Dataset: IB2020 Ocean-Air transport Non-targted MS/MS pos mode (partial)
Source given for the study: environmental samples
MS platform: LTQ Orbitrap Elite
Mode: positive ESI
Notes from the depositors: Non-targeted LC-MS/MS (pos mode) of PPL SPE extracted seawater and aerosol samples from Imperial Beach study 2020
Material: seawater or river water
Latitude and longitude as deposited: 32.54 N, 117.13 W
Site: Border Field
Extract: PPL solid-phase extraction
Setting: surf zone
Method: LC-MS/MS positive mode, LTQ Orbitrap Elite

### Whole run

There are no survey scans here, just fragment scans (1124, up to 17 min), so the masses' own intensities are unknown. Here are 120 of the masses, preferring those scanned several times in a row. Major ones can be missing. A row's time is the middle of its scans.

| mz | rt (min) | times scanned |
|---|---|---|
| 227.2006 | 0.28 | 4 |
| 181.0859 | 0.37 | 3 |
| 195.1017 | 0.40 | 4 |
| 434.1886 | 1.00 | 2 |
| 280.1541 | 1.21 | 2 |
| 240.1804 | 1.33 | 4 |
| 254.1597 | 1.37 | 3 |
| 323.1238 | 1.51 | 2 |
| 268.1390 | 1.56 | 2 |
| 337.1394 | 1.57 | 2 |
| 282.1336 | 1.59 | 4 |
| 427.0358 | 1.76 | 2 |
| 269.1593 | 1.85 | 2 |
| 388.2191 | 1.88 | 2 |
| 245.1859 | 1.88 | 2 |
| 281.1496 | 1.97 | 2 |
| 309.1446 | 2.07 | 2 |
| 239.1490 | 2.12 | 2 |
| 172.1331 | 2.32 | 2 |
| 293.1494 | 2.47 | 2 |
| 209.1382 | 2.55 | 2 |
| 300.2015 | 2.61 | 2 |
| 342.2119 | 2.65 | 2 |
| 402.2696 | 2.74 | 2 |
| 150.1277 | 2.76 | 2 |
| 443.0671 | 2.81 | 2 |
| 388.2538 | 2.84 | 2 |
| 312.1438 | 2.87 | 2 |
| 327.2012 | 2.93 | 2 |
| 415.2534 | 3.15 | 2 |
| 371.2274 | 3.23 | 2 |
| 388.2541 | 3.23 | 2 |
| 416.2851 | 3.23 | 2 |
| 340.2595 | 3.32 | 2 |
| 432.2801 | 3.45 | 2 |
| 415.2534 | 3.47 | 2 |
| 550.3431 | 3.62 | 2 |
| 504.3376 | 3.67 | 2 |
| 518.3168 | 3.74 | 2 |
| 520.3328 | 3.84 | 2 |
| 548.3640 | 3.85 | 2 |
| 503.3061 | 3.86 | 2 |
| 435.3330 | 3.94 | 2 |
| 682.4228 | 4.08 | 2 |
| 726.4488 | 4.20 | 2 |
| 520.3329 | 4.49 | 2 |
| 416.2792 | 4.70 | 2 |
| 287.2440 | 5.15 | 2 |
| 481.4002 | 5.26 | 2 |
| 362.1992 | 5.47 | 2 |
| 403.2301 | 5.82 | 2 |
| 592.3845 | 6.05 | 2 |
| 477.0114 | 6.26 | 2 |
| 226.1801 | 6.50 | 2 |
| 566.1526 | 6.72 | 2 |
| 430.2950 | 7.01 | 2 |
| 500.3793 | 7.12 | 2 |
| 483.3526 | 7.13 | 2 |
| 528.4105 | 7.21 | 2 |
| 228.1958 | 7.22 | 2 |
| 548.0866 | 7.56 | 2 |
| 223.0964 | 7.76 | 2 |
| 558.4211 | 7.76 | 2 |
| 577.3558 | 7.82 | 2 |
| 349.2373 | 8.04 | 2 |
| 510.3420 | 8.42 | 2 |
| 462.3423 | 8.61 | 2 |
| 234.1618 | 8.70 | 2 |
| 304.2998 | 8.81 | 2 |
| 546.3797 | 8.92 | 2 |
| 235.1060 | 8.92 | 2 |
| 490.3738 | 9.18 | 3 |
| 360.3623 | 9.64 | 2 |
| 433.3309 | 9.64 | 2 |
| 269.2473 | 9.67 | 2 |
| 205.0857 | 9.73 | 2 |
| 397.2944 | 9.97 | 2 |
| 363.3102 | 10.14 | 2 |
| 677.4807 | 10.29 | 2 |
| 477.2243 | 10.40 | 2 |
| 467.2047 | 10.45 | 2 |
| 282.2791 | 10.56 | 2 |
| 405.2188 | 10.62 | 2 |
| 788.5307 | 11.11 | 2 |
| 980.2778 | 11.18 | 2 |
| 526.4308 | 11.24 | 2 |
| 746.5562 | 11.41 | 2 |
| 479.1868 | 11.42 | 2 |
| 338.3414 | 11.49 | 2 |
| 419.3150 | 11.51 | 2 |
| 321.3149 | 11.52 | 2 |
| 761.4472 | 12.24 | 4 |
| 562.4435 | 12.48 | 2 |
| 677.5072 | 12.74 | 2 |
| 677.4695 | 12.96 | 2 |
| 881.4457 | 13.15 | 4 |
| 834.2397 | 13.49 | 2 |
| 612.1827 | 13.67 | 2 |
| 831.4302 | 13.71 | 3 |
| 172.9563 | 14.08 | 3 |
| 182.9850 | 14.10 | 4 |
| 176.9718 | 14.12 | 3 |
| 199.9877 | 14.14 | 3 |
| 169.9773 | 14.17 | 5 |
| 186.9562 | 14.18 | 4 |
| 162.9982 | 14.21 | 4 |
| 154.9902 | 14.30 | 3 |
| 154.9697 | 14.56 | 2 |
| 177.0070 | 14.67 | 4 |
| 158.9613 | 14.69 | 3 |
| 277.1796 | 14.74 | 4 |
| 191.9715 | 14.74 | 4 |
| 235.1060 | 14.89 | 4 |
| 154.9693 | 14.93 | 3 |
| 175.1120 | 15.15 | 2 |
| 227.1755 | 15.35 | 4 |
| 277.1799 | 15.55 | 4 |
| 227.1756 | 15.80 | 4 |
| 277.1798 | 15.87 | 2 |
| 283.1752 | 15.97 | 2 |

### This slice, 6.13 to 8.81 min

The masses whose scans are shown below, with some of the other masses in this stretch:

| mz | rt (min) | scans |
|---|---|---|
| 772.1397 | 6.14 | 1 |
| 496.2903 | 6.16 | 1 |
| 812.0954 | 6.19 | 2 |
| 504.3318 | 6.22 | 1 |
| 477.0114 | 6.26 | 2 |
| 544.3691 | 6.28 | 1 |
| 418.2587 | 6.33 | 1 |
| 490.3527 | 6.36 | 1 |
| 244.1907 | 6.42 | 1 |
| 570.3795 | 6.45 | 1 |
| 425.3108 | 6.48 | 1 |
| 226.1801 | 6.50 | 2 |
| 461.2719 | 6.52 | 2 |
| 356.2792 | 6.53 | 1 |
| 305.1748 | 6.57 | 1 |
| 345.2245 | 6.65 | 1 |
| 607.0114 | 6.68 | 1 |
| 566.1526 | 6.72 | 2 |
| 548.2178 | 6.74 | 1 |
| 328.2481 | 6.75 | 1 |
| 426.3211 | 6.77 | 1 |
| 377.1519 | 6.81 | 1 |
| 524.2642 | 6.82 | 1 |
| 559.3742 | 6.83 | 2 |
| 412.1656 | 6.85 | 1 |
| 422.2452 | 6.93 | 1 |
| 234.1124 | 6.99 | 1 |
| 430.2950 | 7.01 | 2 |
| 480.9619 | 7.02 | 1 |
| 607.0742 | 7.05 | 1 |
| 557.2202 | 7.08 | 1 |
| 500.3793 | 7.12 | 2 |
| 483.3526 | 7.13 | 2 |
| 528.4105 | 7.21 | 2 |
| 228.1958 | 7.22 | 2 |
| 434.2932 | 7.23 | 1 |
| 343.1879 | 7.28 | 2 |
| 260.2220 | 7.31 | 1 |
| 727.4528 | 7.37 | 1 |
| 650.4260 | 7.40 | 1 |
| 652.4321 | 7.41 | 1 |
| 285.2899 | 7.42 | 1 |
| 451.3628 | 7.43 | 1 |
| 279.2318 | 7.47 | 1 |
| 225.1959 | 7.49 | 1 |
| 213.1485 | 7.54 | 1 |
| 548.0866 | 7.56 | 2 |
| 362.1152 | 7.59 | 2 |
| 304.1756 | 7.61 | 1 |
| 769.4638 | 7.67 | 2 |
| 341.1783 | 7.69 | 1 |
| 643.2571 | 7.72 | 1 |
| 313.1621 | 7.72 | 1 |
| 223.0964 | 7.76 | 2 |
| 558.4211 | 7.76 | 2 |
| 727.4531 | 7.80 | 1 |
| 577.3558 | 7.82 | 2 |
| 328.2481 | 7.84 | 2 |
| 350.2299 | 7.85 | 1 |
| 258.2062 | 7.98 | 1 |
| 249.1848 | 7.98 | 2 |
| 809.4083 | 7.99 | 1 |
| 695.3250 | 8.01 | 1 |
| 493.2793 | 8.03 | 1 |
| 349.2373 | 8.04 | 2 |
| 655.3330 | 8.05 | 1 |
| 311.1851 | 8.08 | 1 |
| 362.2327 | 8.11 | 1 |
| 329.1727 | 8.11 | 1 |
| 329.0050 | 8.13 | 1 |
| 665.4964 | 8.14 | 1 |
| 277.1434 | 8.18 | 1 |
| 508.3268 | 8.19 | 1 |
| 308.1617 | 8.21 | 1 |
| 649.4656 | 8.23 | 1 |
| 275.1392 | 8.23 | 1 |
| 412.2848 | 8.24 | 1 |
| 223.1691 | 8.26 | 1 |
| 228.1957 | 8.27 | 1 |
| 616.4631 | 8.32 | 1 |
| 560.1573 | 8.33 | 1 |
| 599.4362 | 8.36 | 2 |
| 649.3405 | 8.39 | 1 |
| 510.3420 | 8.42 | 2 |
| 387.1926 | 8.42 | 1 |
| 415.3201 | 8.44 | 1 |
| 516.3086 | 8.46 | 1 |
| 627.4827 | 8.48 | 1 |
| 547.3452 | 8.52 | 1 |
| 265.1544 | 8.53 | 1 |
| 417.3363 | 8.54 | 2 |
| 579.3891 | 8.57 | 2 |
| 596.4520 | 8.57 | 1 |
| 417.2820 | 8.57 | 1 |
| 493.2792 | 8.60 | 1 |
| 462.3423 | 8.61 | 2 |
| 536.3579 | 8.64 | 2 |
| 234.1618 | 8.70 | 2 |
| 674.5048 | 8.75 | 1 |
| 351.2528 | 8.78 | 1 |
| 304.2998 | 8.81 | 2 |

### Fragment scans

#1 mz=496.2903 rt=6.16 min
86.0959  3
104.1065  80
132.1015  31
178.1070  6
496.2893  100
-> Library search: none. Formula candidates: C26H42NO8+ 0.88. If C26H42NO8+: peaks explained: 178.1070 C7H16NO4+, 132.1015 C6H14NO2+, 104.1065 C5H14NO+, 86.0959 C5H12N+.

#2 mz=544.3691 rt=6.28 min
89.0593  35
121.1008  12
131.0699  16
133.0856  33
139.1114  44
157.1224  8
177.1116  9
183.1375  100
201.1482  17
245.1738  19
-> Likely formula C25H50O11 ([M+NH4]+, ion C25H54NO11+). (p = 0.97).
Peaks: 89.0593 C4H9O2+; 121.1008 C9H13+; 131.0699 C6H11O3+; 133.0856 C6H13O3+; 139.1114 C9H15O+; 157.1224 C9H17O2+; 177.1116 C8H17O4+; 183.1375 C11H19O2+; 201.1482 C11H21O3+; 245.1738 C13H25O4+

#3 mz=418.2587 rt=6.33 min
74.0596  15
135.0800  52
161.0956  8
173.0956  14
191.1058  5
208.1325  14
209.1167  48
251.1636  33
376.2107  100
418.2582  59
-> Likely formula C24H35NO5 ([M+H]+, ion C24H36NO5+). (p = 0.98). Likely class: Benzene and substituted derivatives.
Peaks: 74.0596 C3H8NO+; 135.0800 C9H11O+; 161.0956 C11H13O+; 173.0956 C12H13O+; 191.1058 C12H15O2+; 208.1325 C12H18NO2+; 209.1167 C12H17O3+; 251.1636 C15H23O3+; 376.2107 C21H30NO5+ (C3H6 lost); 418.2582 C24H36NO5+ precursor
Chance of each structure for C24H35NO5 [M+H]+: CC(C)OCC(O)COc1ccc(C(C)(C)c2ccc(OCC(O)CN)cc2)cc1 (in silico): 0.14; not listed: 0.86

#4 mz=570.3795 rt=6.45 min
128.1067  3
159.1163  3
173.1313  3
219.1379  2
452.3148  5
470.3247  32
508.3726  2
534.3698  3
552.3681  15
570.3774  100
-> Ion formula C34H52NO6+; adduct and structure open. (p = 0.93).
Peaks: 128.1067 C7H14NO+; 159.1163 C12H15+; 173.1313 C13H17+; 219.1379 C14H19O2+; 452.3148 C29H42NO3+; 470.3247 C29H44NO4+; 570.3774 C34H52NO6+ precursor

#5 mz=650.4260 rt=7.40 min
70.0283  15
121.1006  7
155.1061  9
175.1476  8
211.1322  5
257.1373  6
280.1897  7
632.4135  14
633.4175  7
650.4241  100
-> Tentative composition C36H60NO9+. (p = 0.61).
Peaks: 70.0283 C3H4NO+; 121.1006 C9H13+; 155.1061 C9H15O2+; 175.1476 C13H19+; 211.1322 C12H19O3+; 257.1373 C13H21O5+; 280.1897 C16H26NO3+; 632.4135 C36H58NO8+ (H2O lost); 650.4241 C36H60NO9+ precursor

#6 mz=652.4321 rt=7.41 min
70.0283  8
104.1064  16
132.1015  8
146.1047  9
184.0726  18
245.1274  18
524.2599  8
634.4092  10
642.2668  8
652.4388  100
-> ether phosphatidylcholine; PC O-28:6; C36H62NO7P; [M+H]+. Only the total of carbons and double bonds is known.
Peaks: 70.0283 C3H4NO+; 104.1064 C5H14NO+; 132.1015 C6H14NO2+; 184.0726 C5H15NO4P+

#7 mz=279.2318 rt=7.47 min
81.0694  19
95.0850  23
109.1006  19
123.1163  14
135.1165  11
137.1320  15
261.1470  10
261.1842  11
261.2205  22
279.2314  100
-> Ion formula C18H31O2+; adduct and structure open. (p = 1.00).
Peaks: 81.0694 C6H9+; 95.0850 C7H11+; 109.1006 C8H13+; 123.1163 C9H15+; 135.1165 C10H15+; 137.1320 C10H17+; 261.2205 C18H29O+ (H2O lost); 279.2314 C18H31O2+ precursor

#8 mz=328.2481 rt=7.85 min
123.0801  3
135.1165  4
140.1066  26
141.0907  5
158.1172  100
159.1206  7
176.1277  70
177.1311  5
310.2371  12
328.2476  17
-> [M+H]+ of C18H33NO4; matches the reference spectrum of CC(C)CC1NC(=O)CCCCCCCC(C)OC(=O)CC1O.
Peaks: 123.0801 C8H11O+; 135.1165 C10H15+; 140.1066 C8H14NO+; 158.1172 C8H16NO2+; 176.1277 C8H18NO3+; 310.2371 C18H32NO3+ (H2O lost); 328.2476 C18H34NO4+ precursor

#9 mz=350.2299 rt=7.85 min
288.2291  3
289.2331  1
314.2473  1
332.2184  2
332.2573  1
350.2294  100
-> Comes out with scan 8, and the two masses fit one molecule, C18H33NO4, as [M+H]+ there and [M+Na]+ here. The ion is then C18H33NNaO4+.
Peaks: 288.2291 C17H31NNaO+ (CH2O3 lost); 332.2184 C18H31NNaO3+ (H2O lost); 350.2294 C18H33NNaO4+ precursor

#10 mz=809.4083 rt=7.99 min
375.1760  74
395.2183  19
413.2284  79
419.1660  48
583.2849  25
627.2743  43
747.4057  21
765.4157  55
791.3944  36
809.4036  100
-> Tentative composition C43H62NaO13+. (p = 0.51).
Peaks: 375.1760 C19H28NaO6+; 395.2183 C23H32NaO4+; 413.2284 C23H34NaO5+; 419.1660 C20H28NaO8+; 583.2849 C31H44NaO9+; 627.2743 C32H44NaO11+; 747.4057 C42H60NaO10+ (CH2O3 lost); 765.4157 C42H62NaO11+ (CO2 lost); 791.3944 C43H60NaO12+ (H2O lost); 809.4036 C43H62NaO13+ precursor

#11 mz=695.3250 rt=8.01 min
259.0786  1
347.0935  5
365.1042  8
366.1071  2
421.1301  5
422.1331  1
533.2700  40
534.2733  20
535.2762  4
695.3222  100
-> Tentative composition C33H52NaO14+.
Peaks: 347.0935 C12H20NaO10+; 365.1042 C12H22NaO11+; 421.1301 C15H26NaO12+; 533.2700 C27H42NaO9+; 695.3222 C33H52NaO14+ precursor

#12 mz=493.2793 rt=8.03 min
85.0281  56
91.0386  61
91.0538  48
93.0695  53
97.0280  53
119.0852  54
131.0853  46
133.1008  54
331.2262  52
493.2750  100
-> Ion formula C27H41O8+; adduct and structure open. (p = 0.97).
Peaks: 85.0281 C4H5O2+; 91.0386 C3H7O3+; 91.0538 C7H7+; 93.0695 C7H9+; 97.0280 C5H5O2+; 119.0852 C9H11+; 131.0853 C10H11+; 133.1008 C10H13+; 331.2262 C21H31O3+; 493.2750 C27H41O8+ precursor

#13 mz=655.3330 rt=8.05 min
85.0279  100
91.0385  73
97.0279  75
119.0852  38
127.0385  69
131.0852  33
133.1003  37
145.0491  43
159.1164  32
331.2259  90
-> Tentative composition C33H51O13+.
Peaks: 85.0279 C4H5O2+; 91.0385 C3H7O3+; 97.0279 C5H5O2+; 119.0852 C9H11+; 127.0385 C6H7O3+; 131.0852 C10H11+; 133.1003 C10H13+; 145.0491 C6H9O4+; 159.1164 C12H15+; 331.2259 C21H31O3+

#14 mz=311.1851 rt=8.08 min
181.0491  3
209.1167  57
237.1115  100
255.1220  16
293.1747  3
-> Likely formula C17H26O5 ([M+H]+, ion C17H27O5+). (p = 0.83).
Peaks: 209.1167 C12H17O3+; 237.1115 C13H17O4+ (C4H10O lost); 255.1220 C13H19O5+ (C4H8 lost)

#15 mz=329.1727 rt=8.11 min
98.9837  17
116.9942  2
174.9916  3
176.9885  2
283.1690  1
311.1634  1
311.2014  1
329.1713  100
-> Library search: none. Formula candidates: C13H30O7P+ 0.34.

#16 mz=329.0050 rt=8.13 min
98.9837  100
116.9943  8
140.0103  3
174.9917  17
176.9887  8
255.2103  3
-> Tentative composition C9H19Cl3O4P+. What was isolated is the M+2 isotope of that ion. (p = 0.65)

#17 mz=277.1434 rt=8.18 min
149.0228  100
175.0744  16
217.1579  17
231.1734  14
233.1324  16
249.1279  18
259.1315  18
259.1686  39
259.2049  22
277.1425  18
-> Ion formula C16H21O4+; adduct and structure open. (p = 0.95).
Peaks: 149.0228 C8H5O3+; 175.0744 C11H11O2+; 259.1315 C16H19O3+ (H2O lost); 277.1425 C16H21O4+ precursor

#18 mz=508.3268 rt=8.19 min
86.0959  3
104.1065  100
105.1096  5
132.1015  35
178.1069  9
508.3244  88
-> [M+H]+ of C28H45NO7; probably CCC=CCC=CCC=CCC=CCC=CCC(=O)OCC(O)COC(OCC[N+](C)(C)C)C(=O)[O-] or a near isomer. (p = 0.71).
Peaks: 104.1065 C5H14NO+; 132.1015 C6H14NO2+; 178.1069 C7H16NO4+; 508.3244 C28H46NO7+ precursor

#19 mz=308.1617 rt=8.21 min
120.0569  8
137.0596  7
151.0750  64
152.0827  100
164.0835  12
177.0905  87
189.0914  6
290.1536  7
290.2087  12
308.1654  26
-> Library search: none. Formula candidates: C13H27NO5P+ 0.22. Fragments with one fitting formula: 151.0750 C9H11O2+, 137.0596 C8H9O2+.

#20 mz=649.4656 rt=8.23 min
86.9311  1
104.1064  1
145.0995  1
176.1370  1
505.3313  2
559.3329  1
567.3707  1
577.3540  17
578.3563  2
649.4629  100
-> Tentative composition C36H66NaO8+. This ion alone may not settle the call.

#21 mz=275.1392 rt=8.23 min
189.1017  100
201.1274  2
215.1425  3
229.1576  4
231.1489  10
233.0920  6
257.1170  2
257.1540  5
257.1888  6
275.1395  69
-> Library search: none. Formula candidates: C15H19N2O3+ 0.48. Precursor loses CO2 to 231.1489.

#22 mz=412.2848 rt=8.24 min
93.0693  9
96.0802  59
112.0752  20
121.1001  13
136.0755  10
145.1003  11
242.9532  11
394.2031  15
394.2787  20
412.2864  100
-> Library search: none. No formula scored well. Fragments with one fitting formula: 145.1003 C11H13+, 136.0755 C8H10NO+, 121.1001 C9H13+, 112.0752 C6H10NO+, 96.0802 C6H10N+, 93.0693 C7H9+.

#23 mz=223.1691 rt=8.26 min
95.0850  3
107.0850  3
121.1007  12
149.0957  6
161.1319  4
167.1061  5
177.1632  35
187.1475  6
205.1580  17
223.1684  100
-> Likely formula C14H22O2 ([M+H]+, ion C14H23O2+). (p = 0.83).
Peaks: 95.0850 C7H11+; 107.0850 C8H11+; 121.1007 C9H13+; 149.0957 C10H13O+ (C4H10O lost); 161.1319 C12H17+ (C2H6O2 lost); 167.1061 C10H15O2+ (C4H8 lost); 177.1632 C13H21+ (CH2O2 lost); 187.1475 C14H19+ (2 H2O lost); 205.1580 C14H21O+ (H2O lost); 223.1684 C14H23O2+ precursor

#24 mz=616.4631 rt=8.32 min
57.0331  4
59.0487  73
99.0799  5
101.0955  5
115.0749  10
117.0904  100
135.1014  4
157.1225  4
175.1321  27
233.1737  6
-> [M+NH4]+ of C30H62O11, probably PPG (10), CC(O)COC(C)COC(C)COC(C)COC(C)COC(C)COC(C)COC(C)COC(C)COC(C)CO. (p = 0.80). Likely class: Organooxygen compounds.
Peaks: 59.0487 C3H7O+; 99.0799 C6H11O+; 101.0955 C6H13O+; 115.0749 C6H11O2+; 117.0904 C6H13O2+; 135.1014 C6H15O3+; 175.1321 C9H19O3+; 233.1737 C12H25O4+
Chance of each structure for C30H62O11 [M+NH4]+: PPG (10), CC(O)COC(C)COC(C)COC(C)COC(C)COC(C)COC(C)COC(C)COC(C)COC(C)CO: 0.80; CC(O)COC(C)COC(C)COC(C)COC(C)COCC(C)OCC(C)OCC(C)OCC(C)OCC(C)O: 0.06; not listed: 0.14

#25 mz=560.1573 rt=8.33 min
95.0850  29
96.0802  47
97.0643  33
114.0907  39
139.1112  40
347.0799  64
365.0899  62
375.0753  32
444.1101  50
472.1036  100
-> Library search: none. Formula candidates: C27H30NO10S+ 0.18. Fragments with one fitting formula: 139.1112 C9H15O+, 114.0907 C6H12NO+, 97.0643 C6H9O+, 96.0802 C6H10N+, 95.0850 C7H11+.

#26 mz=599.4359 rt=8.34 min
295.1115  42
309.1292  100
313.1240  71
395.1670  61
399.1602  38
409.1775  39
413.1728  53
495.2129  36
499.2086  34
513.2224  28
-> Ion formula C30H63O11+; adduct and structure open. A better scan would help confirm this.

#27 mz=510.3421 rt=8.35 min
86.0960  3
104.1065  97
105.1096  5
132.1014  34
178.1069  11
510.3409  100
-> [M+H]+ of C28H47NO7; probably LDGCC 18:4, CCC=CCC=CCC=CCC=CCCCCC(=O)OCC(O)COC(OCC[N+](C)(C)C)C(=O)[O-] or a near isomer. (p = 0.77). Likely class: Fatty Acyls.
Peaks: 104.1065 C5H14NO+; 132.1014 C6H14NO2+; 178.1069 C7H16NO4+; 510.3409 C28H48NO7+ precursor

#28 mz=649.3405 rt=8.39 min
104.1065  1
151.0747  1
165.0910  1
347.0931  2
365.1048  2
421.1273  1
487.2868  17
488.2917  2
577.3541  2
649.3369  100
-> Likely formula C29H54O14 ([M+Na]+, ion C29H54NaO14+). (p = 0.94). Likely class: Glycerolipids.
Peaks: 151.0747 C9H11O2+; 165.0910 C10H13O2+; 347.0931 C12H20NaO10+; 365.1048 C12H22NaO11+; 487.2868 C23H44NaO9+; 649.3369 C29H54NaO14+ precursor

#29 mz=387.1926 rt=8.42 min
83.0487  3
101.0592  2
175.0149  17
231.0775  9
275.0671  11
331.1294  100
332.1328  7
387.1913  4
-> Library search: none. Formula candidates: C19H32O6P+ 0.44. Precursor loses C4H8 to 331.1294.

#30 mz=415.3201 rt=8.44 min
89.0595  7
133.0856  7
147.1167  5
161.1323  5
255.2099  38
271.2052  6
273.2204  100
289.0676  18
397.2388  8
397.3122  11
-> Ion formula C27H43O3+; adduct and structure open. (p = 1.00).
Peaks: 147.1167 C11H15+; 161.1323 C12H17+; 255.2099 C19H27+; 271.2052 C19H27O+; 273.2204 C19H29O+

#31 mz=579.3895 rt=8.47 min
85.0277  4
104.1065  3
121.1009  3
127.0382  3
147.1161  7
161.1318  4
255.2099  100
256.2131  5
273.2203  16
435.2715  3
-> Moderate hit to Timosaponin a1, CC1CCC2(OC1)OC1CC3C4CCC5CC(OC6OC(CO)C(O)C(O)C6O)CCC5(C)C4CCC3(C)C1C2C; C33H54O8 as [M+H]+. The formula is firmer than the structure. Belongs to Lipids and lipid-like molecules > Steroids and steroid derivatives.
Peaks: 85.0277 C4H5O2+; 121.1009 C9H13+; 127.0382 C6H7O3+; 147.1161 C11H15+; 161.1318 C12H17+; 255.2099 C19H27+; 273.2203 C19H29O+; 435.2715 C25H39O6+

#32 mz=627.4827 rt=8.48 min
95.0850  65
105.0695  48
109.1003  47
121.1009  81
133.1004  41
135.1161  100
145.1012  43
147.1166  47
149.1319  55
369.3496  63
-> Likely formula C36H66O8 ([M+H]+, ion C36H67O8+). (p = 0.82).
Peaks: 95.0850 C7H11+; 105.0695 C8H9+; 109.1003 C8H13+; 121.1009 C9H13+; 133.1004 C10H13+; 135.1161 C10H15+; 145.1012 C11H13+; 147.1166 C11H15+; 149.1319 C11H17+

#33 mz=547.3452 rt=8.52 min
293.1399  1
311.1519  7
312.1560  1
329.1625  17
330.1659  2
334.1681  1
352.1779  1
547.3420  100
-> Tentative composition C26H52NaO10+. This ion alone may not settle the call.

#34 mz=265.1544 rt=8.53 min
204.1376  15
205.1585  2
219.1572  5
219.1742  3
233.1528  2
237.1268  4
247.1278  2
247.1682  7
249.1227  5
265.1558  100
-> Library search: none. No formula scored well.

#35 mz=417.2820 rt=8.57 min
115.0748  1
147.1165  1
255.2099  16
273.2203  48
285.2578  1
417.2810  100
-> Likely formula C20H42O7 ([M+Na]+, ion C20H42NaO7+). (p = 0.81). Likely class: Organooxygen compounds. This ion alone may not settle the call.
Peaks: 273.2203 C19H29O+; 417.2810 C20H42NaO7+ precursor

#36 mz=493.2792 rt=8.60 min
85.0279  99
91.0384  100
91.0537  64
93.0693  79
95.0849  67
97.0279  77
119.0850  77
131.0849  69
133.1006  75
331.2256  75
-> Ion formula C27H41O8+; adduct and structure open. (p = 0.97).
Peaks: 85.0279 C4H5O2+; 91.0384 C3H7O3+; 91.0537 C7H7+; 93.0693 C7H9+; 95.0849 C7H11+; 97.0279 C5H5O2+; 119.0850 C9H11+; 131.0849 C10H11+; 133.1006 C10H13+; 331.2256 C21H31O3+

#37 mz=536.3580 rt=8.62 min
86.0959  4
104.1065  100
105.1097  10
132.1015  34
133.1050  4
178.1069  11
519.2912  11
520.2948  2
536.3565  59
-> Tentative composition C30H50NO7+. This ion alone may not settle the call. (p = 0.61).
Peaks: 104.1065 C5H14NO+; 132.1015 C6H14NO2+; 178.1069 C7H16NO4+; 536.3565 C30H50NO7+ precursor

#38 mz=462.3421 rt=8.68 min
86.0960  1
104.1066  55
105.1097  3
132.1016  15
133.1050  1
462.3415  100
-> [M+H]+ of C24H47NO7; a weak lead is LDGCC 14:0, CCCCCCCCCCCCCC(=O)OCC(O)COC(OCC[N+](C)(C)C)C(=O)[O-] or something close to it. (p = 0.63).
Peaks: 104.1066 C5H14NO+; 132.1016 C6H14NO2+; 462.3415 C24H48NO7+ precursor

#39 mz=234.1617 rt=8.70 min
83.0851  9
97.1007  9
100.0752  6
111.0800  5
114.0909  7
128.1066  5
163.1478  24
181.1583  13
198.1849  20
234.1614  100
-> Tentative composition C12H25ClNO+. (p = 0.79).
Peaks: 83.0851 C6H11+; 97.1007 C7H13+; 100.0752 C5H10NO+; 111.0800 C7H11O+; 114.0909 C6H12NO+; 128.1066 C7H14NO+; 198.1849 C12H24NO+ (HCl lost); 234.1614 C12H25ClNO+ precursor

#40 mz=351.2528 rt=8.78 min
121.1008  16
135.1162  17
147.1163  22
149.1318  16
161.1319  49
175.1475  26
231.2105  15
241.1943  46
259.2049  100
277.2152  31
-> Likely the lipid MG 18:4 (C21H34O4, [M+H]+). (p = 0.73).
Peaks: 121.1008 C9H13+; 135.1162 C10H15+; 147.1163 C11H15+; 149.1318 C11H17+; 161.1319 C12H17+; 175.1475 C13H19+; 231.2105 C17H27+; 241.1943 C18H25+; 259.2049 C18H27O+ (C3H8O3 lost); 277.2152 C18H29O2+ (C3H6O2 lost)

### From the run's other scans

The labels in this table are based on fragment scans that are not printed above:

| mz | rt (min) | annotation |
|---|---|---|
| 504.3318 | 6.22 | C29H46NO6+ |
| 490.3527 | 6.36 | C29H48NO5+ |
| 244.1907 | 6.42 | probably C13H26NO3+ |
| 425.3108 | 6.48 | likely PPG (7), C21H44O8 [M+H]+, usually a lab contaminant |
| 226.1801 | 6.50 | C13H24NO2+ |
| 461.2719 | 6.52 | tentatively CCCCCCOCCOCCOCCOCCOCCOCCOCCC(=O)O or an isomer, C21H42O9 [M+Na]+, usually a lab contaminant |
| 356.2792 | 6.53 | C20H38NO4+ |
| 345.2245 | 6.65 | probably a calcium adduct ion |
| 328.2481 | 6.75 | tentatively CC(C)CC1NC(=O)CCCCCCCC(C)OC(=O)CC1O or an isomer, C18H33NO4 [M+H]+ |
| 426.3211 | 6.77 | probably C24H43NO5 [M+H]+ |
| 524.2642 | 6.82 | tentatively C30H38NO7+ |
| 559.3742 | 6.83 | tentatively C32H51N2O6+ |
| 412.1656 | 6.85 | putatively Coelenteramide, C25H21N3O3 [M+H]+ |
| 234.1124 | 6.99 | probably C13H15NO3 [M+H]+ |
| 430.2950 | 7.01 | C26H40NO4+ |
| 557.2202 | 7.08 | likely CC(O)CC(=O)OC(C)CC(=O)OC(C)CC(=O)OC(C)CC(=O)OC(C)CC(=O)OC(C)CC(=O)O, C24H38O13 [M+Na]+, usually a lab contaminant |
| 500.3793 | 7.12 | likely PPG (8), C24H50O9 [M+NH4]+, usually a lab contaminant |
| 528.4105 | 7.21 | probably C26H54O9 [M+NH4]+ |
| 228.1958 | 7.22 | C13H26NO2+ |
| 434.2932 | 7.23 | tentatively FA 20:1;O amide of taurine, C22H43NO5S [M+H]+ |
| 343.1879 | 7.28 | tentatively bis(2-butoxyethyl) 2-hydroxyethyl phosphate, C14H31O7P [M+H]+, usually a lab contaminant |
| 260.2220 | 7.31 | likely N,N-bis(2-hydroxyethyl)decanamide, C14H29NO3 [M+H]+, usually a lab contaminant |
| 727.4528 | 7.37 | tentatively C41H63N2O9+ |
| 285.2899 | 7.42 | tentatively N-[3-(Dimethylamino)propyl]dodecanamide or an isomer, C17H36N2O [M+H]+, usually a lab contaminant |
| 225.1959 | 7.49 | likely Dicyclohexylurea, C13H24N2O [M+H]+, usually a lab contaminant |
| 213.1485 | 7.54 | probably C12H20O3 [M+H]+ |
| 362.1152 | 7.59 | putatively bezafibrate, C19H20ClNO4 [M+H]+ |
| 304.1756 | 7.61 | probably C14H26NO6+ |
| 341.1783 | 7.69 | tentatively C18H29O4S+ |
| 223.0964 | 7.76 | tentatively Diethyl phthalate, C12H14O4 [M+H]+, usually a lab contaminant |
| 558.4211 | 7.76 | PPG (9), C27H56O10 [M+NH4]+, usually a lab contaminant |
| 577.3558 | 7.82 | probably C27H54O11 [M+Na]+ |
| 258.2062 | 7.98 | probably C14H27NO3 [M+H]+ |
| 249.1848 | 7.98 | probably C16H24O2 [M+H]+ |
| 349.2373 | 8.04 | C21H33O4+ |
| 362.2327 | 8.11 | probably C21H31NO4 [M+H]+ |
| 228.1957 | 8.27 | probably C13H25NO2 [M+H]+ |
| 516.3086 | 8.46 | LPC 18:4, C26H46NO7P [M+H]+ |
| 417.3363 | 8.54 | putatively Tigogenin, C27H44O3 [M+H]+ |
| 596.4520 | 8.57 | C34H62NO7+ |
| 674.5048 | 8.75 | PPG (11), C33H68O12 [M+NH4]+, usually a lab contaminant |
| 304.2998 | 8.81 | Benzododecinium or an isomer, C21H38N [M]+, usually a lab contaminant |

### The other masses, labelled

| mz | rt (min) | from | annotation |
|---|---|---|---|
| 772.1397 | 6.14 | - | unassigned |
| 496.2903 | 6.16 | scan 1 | unassigned |
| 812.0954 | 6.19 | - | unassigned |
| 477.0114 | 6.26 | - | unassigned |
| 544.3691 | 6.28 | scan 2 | probably C25H50O11 [M+NH4]+ |
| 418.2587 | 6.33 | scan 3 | probably C24H35NO5 [M+H]+ |
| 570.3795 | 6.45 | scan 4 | C34H52NO6+ |
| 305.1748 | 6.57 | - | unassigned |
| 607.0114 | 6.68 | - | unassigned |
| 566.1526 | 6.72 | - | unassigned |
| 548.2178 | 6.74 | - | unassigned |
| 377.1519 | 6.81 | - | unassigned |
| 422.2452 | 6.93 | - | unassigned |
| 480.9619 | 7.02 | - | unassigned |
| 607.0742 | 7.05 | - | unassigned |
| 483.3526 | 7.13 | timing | probably [M+H]+ of the molecule that gives 500.3793 (likely PPG (8)), usually a lab contaminant |
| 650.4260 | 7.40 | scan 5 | tentatively C36H60NO9+ |
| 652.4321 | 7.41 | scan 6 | PC O-28:6, C36H62NO7P [M+H]+ |
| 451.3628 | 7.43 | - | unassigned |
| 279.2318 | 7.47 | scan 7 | C18H31O2+ |
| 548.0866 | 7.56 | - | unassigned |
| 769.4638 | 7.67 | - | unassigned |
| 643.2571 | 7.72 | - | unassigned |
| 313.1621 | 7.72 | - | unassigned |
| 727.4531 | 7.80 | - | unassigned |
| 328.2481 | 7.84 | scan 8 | putatively CC(C)CC1NC(=O)CCCCCCCC(C)OC(=O)CC1O, C18H33NO4 [M+H]+ |
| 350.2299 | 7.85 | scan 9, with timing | probably [M+Na]+ of the molecule that gives 328.2481 (putatively CC(C)CC1NC(=O)CCCCCCCC(C)OC(=O)CC1O) |
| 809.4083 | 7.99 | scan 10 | tentatively C43H62NaO13+ |
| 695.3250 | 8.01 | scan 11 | tentatively C33H52NaO14+ |
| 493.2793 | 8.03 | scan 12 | C27H41O8+ |
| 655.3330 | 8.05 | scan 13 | tentatively C33H51O13+ |
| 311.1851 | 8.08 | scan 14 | probably C17H26O5 [M+H]+ |
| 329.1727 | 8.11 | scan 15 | unassigned |
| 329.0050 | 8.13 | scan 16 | perhaps an isotope peak of C9H19Cl3O4P+ |
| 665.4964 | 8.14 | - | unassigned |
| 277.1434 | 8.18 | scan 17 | C16H21O4+ |
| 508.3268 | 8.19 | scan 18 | likely CCC=CCC=CCC=CCC=CCC=CCC(=O)OCC(O)COC(OCC[N+](C)(C)C)C(=O)[O-] or an isomer, C28H45NO7 [M+H]+ |
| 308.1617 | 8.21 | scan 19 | unassigned |
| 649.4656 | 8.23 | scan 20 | tentatively C36H66NaO8+ |
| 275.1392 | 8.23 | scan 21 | unassigned |
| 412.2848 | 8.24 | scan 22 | unassigned |
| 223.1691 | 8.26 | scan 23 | probably C14H22O2 [M+H]+ |
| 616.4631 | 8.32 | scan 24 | likely PPG (10), C30H62O11 [M+NH4]+, usually a lab contaminant |
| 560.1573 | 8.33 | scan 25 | unassigned |
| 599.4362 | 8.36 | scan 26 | probably C30H63O11+ |
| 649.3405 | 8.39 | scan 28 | probably C29H54O14 [M+Na]+ |
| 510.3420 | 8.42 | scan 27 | likely LDGCC 18:4 or an isomer, C28H47NO7 [M+H]+ |
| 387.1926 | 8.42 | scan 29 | unassigned |
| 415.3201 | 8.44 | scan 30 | C27H43O3+ |
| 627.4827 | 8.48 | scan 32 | probably C36H66O8 [M+H]+ |
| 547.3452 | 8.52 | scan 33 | tentatively C26H52NaO10+ |
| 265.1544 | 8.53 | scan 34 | unassigned |
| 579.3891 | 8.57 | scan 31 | tentatively Timosaponin a1 or an isomer, C33H54O8 [M+H]+ |
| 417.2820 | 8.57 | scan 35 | probably C20H42O7 [M+Na]+ |
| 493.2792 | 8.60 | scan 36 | C27H41O8+ |
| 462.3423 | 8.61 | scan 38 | tentatively LDGCC 14:0 or an isomer, C24H47NO7 [M+H]+ |
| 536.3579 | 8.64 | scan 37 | tentatively C30H50NO7+ |
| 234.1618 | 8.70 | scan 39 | tentatively C12H25ClNO+ |
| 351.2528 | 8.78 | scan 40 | likely MG 18:4, C21H34O4 [M+H]+ |

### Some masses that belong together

- At 7.12 min, 2 masses probably come from one molecule, likely PPG (8) (C24H50O9), usually a lab contaminant: 500.3793 [M+NH4]+ and 483.3526 [M+H]+.
- At 7.84 min, 2 masses probably come from one molecule, putatively CC(C)CC1NC(=O)CCCCCCCC(C)OC(=O)CC1O (C18H33NO4): 328.2481 [M+H]+ and 350.2299 [M+Na]+.